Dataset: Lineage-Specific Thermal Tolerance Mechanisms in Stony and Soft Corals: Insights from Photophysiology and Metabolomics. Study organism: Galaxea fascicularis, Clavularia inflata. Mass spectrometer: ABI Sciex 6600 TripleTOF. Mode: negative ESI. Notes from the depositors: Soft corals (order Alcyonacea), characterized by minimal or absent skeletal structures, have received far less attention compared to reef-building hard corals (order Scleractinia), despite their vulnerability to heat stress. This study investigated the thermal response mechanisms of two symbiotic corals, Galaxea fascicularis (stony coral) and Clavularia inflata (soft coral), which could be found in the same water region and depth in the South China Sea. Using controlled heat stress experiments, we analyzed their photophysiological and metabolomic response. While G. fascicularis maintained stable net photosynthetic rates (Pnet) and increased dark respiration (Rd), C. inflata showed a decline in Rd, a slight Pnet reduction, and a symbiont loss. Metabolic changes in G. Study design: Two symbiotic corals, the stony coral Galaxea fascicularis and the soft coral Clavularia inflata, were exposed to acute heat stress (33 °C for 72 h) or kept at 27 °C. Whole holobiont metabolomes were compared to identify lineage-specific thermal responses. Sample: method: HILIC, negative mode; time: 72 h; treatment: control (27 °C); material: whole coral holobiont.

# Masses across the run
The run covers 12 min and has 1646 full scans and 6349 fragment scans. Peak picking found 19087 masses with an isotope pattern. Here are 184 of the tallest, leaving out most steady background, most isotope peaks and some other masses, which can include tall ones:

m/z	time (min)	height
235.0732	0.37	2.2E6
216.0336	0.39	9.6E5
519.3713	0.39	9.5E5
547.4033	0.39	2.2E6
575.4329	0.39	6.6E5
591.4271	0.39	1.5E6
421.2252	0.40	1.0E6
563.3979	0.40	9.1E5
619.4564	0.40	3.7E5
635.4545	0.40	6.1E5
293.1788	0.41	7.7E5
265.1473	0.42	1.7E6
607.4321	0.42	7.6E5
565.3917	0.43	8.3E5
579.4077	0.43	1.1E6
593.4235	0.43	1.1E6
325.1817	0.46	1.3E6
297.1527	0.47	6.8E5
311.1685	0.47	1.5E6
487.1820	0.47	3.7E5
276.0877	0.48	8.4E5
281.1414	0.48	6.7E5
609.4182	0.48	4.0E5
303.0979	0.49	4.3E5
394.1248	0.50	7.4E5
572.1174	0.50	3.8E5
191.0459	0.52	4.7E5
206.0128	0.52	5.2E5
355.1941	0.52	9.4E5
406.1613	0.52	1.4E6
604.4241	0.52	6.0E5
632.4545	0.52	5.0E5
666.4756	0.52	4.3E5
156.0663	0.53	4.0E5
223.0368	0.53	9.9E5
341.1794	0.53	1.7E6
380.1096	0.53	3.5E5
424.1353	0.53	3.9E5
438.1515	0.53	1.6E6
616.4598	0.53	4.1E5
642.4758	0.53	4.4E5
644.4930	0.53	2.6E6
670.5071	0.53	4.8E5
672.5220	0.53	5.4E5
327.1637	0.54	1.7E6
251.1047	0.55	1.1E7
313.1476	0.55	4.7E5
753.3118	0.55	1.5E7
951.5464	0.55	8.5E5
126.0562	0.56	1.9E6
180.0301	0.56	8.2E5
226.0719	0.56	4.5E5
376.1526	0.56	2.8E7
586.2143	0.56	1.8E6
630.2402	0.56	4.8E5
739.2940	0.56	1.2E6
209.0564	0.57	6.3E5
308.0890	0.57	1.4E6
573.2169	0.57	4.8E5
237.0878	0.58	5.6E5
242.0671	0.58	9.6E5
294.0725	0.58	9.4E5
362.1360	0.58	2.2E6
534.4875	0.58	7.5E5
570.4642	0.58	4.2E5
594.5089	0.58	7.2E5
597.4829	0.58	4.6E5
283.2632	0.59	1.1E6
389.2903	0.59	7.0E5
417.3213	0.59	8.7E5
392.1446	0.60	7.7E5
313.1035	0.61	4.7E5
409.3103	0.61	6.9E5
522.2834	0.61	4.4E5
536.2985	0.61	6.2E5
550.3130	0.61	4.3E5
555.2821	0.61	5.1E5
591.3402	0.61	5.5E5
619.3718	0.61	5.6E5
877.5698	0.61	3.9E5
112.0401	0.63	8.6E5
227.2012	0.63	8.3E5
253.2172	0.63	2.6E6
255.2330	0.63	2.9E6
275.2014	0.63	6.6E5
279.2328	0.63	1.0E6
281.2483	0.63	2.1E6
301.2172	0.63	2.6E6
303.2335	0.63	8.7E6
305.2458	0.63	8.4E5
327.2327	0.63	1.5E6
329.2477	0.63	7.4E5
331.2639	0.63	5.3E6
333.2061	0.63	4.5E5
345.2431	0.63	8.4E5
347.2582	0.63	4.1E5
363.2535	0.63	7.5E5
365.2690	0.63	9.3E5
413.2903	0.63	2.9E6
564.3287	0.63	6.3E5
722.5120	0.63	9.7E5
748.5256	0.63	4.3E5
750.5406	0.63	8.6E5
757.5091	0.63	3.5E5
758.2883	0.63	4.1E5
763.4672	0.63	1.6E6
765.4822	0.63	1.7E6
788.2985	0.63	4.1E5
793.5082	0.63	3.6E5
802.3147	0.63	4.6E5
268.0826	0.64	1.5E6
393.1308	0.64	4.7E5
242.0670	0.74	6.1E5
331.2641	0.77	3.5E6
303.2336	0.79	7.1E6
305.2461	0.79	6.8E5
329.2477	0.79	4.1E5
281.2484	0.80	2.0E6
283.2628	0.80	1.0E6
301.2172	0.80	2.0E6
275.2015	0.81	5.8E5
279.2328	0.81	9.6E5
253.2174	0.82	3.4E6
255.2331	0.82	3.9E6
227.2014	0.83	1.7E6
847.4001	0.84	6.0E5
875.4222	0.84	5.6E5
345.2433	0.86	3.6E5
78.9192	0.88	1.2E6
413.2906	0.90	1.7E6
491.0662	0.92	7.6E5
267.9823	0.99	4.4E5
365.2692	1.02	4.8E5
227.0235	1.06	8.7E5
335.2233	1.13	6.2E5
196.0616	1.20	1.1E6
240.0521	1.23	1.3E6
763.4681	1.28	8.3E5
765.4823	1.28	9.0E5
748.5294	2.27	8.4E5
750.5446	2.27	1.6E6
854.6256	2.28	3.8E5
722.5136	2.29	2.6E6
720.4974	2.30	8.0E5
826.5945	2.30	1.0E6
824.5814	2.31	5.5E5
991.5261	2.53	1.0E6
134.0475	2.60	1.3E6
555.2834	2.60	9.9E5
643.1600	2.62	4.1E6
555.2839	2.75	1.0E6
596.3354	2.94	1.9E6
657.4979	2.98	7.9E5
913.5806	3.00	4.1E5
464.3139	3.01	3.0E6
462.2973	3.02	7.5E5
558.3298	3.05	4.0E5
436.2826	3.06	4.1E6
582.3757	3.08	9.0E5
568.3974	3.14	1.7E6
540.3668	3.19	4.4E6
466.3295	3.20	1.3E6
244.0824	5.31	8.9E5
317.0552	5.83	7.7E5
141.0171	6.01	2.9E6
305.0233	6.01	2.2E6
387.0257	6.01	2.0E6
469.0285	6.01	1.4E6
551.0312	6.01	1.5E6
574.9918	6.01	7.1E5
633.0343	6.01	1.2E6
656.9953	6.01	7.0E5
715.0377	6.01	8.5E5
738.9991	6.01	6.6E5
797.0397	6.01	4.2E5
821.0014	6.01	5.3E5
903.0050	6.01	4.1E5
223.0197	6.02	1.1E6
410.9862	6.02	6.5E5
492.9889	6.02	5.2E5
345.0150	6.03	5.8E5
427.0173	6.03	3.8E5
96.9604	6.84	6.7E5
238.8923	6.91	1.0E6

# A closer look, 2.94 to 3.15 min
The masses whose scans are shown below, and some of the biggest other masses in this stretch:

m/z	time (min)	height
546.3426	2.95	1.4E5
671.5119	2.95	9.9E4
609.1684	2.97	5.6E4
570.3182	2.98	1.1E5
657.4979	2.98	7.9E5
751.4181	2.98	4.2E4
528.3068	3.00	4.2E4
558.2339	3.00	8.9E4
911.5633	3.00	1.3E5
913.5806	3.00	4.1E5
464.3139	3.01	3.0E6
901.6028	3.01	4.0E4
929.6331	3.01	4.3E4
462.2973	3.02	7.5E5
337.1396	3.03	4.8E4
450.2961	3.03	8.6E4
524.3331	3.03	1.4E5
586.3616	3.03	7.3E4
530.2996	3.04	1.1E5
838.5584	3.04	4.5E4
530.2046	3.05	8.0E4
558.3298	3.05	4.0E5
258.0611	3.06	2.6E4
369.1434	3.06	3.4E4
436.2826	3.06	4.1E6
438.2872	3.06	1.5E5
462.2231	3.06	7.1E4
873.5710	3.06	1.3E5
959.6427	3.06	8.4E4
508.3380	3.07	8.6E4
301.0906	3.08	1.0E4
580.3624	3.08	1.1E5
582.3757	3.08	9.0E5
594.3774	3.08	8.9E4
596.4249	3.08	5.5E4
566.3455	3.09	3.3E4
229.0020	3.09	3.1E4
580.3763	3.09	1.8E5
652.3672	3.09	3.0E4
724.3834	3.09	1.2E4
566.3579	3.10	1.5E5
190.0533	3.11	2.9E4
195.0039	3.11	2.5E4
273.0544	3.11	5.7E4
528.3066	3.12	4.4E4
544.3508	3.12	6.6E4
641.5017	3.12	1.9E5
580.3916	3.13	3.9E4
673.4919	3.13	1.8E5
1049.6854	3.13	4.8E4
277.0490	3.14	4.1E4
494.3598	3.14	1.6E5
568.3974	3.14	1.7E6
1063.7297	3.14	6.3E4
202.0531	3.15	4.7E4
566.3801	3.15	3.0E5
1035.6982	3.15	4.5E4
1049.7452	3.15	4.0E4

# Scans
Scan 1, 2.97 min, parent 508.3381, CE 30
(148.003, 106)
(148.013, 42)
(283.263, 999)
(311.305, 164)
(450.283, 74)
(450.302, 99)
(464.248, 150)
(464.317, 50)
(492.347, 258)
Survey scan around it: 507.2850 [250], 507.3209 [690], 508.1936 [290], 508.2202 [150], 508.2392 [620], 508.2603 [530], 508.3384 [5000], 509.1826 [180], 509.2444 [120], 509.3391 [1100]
Likely formula C25H52NO7P ([M-H]-, ion C25H51NO7P-). Likely class: Glycerophospholipids. A better scan would help confirm this.
Ranked candidates for C25H52NO7P [M-H]-: CCCCCCCCCCCCCCCCCC(=O)OCC(O)COP(=O)(O)OCCN(C)C (43%); none of these (57%)

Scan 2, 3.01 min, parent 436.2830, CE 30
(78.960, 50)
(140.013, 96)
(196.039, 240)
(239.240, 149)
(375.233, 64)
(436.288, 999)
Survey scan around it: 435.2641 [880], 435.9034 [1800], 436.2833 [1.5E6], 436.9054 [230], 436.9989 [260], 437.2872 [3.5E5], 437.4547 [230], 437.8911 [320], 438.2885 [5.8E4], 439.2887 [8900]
Formula candidates: C21H43NO6P-, score 0.86. If right, neutral C21H44NO6P, [M-H]-. Assuming C21H43NO6P-: assigned ions: 375.233 C19H36O5P-, 239.240 C16H31O-, 78.960 O3P-. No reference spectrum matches.

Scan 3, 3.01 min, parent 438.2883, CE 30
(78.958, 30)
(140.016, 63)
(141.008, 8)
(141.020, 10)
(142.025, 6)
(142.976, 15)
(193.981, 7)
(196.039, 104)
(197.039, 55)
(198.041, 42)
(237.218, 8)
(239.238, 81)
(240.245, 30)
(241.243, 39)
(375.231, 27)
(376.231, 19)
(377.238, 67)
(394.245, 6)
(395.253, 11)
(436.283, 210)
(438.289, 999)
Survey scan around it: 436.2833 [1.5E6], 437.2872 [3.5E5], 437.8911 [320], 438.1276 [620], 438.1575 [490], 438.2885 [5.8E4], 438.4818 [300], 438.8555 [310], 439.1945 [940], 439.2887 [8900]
Probably LPE O-16:1, C21H44NO6P, as [M-H]-. The selected precursor is its M+2 isotope peak.

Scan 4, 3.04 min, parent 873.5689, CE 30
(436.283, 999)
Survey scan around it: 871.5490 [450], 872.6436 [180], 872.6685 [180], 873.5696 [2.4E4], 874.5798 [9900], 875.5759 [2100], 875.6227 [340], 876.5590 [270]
Ion formula C42H87N2O12P2-; adduct and structure open. Likely class: Glycerophospholipids. This ion alone may not settle the call.

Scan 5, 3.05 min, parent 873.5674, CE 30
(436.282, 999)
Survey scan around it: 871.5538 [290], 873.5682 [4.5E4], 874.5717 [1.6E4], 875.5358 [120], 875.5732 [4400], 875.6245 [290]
Probably LPE O-16:1, C21H44NO6P, as [2M-H]-. This ion alone may not settle the call.

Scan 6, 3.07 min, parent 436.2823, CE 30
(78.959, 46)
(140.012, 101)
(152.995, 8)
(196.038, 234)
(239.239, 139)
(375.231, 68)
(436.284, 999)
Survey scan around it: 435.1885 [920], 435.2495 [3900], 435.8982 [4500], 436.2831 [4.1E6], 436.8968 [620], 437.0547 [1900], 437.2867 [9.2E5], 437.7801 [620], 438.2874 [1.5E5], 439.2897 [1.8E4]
Appears at about the same time as scan 5, and together they fit one molecule, C21H44NO6P, as [2M-H]- there and [M-H]- here. That would make the ion C21H43NO6P-.

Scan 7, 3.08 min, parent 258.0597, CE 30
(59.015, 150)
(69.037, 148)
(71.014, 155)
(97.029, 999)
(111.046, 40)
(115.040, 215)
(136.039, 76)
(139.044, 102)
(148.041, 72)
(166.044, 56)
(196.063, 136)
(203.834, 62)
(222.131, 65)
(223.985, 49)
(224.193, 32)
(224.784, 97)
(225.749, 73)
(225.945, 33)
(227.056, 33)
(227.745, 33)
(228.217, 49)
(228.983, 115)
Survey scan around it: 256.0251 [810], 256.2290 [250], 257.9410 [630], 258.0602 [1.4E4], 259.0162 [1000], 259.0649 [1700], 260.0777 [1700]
Likely formula C10H13NO7 ([M-H]-, ion C10H12NO7-). A better scan would help confirm this.

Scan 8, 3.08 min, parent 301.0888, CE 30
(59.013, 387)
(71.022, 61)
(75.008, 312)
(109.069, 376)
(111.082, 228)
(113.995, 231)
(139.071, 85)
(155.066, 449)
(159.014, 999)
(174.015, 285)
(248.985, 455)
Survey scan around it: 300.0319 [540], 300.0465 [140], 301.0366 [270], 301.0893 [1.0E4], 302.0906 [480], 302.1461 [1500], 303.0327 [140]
Fragments with one fitting formula: 75.008 C2H3O3-, 59.013 C2H3O2-. Formula: undetermined. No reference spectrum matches.

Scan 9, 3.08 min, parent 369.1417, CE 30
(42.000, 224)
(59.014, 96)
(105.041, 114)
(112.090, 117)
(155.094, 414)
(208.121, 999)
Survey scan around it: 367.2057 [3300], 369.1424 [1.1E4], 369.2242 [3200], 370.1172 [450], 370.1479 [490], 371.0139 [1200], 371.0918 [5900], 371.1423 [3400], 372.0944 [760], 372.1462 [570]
Fragments with one fitting formula: 59.014 C2H3O2-. Formula candidates: C15H21N4O7-, score 0.31. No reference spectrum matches.

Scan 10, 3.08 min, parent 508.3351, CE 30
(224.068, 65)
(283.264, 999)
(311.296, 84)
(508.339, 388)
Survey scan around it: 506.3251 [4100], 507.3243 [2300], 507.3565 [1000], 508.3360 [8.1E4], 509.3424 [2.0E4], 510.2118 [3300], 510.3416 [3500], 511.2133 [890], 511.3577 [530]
Assigned product ions: 311.296 C20H39O2-, 283.264 C18H35O2-, 224.068 C7H15NO5P-. Likely formula C25H52NO7P ([M-H]-, ion C25H51NO7P-). Likely class: Glycerophospholipids.
Ranked candidates for C25H52NO7P [M-H]-: CCCCCCCCCCCCCCCCCC(=O)OCC(O)COP(=O)(O)OCCN(C)C (47%); none of these (53%)

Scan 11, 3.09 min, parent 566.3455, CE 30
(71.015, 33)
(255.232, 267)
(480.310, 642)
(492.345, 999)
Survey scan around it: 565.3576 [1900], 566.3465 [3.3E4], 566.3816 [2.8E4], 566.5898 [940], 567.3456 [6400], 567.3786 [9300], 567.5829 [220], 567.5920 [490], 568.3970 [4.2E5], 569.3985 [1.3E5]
Precursor loses C2H2O3 to 492.345. Formula candidates: C27H53NO9P-, score 0.76. Assuming C27H53NO9P-: fragments: 492.345 C25H51NO6P-, 480.310 C23H47NO7P-, 255.232 C16H31O2-. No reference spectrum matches.

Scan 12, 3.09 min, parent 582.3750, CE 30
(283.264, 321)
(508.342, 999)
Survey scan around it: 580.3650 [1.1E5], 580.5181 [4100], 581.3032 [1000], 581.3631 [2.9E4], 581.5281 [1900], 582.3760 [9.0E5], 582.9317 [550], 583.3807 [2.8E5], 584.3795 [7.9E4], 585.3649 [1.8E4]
Probably LPC 18:0, C26H54NO7P, as [M+CH3COO]-.

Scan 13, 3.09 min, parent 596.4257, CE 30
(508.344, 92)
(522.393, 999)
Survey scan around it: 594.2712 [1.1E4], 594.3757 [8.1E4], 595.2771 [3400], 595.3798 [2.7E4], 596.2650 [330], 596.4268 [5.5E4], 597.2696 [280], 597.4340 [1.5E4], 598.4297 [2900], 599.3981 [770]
Formula candidates: C32H58N3O7-, score 0.26. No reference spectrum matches.

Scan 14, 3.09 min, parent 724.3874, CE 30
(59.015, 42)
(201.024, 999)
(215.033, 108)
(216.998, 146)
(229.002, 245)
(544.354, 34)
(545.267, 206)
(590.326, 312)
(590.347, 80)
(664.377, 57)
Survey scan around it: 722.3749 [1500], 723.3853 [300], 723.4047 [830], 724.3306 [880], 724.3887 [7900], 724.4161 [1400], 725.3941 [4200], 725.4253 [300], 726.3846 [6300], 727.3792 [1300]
Formula candidates: C37H58NO13-, score 0.18. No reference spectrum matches.

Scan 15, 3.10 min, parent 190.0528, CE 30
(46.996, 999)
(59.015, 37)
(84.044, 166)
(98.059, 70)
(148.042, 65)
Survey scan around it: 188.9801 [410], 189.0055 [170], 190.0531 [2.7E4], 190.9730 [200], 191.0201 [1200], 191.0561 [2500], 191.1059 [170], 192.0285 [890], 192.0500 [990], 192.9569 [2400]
Fragment formulas: 148.042 C5H10NO2S-, 84.044 C4H6NO-, 46.996 CH3S-. Level 2: N-acetyl-dl-methionine | C7H13NO3S | [M-H]- | CSCCC(N=C(C)O)C(=O)O Regioisomers cannot be ruled out by MS2. Compound class: Organic acids and derivatives / Carboxylic acids and derivatives.

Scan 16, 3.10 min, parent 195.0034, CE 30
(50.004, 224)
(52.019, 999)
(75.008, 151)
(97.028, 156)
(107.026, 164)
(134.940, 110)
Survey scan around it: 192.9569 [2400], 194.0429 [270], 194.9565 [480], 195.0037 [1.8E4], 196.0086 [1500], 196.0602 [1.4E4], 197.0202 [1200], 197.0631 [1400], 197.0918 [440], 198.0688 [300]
Assigned product ions: 107.026 C5H3N2O-, 50.004 C3N-. Likely formula C7H4N2O5 ([M-H]-, ion C7H3N2O5-).

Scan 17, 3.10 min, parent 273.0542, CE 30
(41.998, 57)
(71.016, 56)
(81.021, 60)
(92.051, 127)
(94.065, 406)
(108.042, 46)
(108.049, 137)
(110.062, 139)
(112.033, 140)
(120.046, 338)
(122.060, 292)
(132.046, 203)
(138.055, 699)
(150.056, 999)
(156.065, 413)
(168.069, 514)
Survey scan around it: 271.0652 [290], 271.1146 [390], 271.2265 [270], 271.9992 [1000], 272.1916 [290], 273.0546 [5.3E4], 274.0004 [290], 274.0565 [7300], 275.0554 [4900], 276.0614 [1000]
Fragments with one fitting formula: 110.062 C6H8NO-. Formula candidates: C12H10N4O2P-, score 0.18. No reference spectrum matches.

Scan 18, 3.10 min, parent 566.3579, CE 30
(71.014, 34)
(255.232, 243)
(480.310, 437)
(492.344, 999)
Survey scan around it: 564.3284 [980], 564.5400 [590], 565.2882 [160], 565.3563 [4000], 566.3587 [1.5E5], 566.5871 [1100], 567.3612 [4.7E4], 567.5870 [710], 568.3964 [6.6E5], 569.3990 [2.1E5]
Formula candidates: C31H53NO6P-, score 0.64. If right, neutral C31H54NO6P, [M-H]-. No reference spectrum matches.

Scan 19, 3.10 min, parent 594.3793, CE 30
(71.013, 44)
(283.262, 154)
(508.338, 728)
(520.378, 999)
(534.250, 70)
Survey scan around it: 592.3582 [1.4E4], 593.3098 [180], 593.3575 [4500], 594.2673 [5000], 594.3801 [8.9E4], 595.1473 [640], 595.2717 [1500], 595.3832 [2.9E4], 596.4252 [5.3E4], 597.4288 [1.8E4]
Precursor loses C2H2O3 to 520.378. Formula candidates: C29H57NO9P-, score 0.45; C36H52NO6-, score 0.26. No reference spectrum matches.

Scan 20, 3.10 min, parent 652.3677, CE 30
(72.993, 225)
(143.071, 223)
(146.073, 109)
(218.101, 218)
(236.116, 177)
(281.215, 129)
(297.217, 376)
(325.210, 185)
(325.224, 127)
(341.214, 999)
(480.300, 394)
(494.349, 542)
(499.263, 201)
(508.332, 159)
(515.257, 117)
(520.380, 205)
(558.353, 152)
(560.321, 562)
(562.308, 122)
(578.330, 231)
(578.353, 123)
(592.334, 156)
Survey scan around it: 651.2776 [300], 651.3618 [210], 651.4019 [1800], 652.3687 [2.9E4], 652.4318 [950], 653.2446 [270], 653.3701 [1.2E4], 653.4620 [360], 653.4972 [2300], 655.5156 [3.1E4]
Fragments with one fitting formula: 72.993 C2HO3-. Formula: undetermined. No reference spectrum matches.

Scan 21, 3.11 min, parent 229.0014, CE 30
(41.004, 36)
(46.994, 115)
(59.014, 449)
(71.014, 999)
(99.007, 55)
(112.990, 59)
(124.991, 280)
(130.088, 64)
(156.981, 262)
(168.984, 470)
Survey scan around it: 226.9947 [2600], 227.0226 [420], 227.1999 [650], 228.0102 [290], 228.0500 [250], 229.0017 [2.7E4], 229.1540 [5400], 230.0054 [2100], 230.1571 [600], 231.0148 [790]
Fragments with one fitting formula: 71.014 C3H3O2-, 59.014 C2H3O2-. Formula: undetermined. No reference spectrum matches.

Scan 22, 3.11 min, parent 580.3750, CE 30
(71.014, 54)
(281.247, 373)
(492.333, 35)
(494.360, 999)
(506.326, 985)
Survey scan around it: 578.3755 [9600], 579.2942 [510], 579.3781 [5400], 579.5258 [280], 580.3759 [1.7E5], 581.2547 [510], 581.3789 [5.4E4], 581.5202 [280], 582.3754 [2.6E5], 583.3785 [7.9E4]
Fragments with one fitting formula: 71.014 C3H3O2-. Formula candidates: C34H50N3O5-, score 0.09. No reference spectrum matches.

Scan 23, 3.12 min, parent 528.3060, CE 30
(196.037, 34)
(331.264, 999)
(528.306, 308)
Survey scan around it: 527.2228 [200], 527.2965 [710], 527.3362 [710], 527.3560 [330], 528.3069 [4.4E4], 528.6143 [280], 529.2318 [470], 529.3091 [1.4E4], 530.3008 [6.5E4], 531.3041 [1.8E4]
[M-H]- of LPE 22:4, C27H48NO7P (rule-based lipid annotation).

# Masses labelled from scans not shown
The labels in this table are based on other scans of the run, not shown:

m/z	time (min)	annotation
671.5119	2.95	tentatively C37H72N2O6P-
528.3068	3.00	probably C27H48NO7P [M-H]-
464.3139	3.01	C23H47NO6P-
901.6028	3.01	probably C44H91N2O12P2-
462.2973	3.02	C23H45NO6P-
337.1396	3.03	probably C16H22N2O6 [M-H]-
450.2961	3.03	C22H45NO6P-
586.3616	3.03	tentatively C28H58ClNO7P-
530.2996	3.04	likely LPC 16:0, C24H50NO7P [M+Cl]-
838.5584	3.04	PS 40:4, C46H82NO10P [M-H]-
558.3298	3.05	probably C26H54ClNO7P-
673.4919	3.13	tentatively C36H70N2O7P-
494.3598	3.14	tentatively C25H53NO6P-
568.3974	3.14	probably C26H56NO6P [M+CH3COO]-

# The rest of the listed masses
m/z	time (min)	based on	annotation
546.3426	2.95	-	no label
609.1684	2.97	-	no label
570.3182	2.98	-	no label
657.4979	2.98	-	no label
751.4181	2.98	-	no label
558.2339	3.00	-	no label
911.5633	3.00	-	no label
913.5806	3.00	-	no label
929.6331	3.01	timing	probably [2M-H]- of the molecule that gives 464.3139 (C23H48NO6P)
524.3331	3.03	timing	probably [M+CH3COO]- of the molecule that gives 464.3139 (C23H48NO6P)
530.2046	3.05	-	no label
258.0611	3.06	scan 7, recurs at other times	probably C10H13NO7 [M-H]- (perhaps background, or a peak's tail)
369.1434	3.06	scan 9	no label
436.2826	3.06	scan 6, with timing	probably [M-H]- of the molecule that gives 873.5710 (likely LPE O-16:1)
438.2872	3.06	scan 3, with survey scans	probably an isotope peak of 436.2826
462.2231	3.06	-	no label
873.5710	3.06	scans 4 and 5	likely LPE O-16:1, C21H44NO6P [2M-H]-
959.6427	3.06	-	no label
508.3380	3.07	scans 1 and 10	probably C25H52NO7P [M-H]-
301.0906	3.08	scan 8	no label
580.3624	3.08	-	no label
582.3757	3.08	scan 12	likely LPC 18:0, C26H54NO7P [M+CH3COO]-
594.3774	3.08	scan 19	no label
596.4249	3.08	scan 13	no label
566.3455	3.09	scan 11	no label
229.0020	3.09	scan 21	no label
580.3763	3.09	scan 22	no label
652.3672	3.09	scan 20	no label
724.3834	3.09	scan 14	no label
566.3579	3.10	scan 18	no label
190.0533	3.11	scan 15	putatively N-acetyl-dl-methionine, C7H13NO3S [M-H]-
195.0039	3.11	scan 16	probably C7H4N2O5 [M-H]-
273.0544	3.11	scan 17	no label
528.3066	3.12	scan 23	LPE 22:4, C27H48NO7P [M-H]-
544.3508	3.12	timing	probably [M+Cl]- of the molecule that gives 568.3974 (C26H56NO6P)
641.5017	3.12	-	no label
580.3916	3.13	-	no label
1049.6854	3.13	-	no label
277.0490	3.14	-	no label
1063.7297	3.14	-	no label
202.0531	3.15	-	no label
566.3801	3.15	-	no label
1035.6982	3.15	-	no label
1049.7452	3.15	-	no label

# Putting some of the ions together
- At 3.01 min, 3 masses probably come from one molecule, C23H48NO6P: 464.3139 [M-H]-, 524.3331 [M+CH3COO]- and 929.6331 [2M-H]-.
- At 3.06 min, 2 masses probably come from one molecule, likely LPE O-16:1 (C21H44NO6P): 873.5710 [2M-H]- and 436.2826 [M-H]-.
- At 3.14 min, 2 masses probably come from one molecule, C26H56NO6P: 568.3974 [M+CH3COO]- and 544.3508 [M+Cl]-.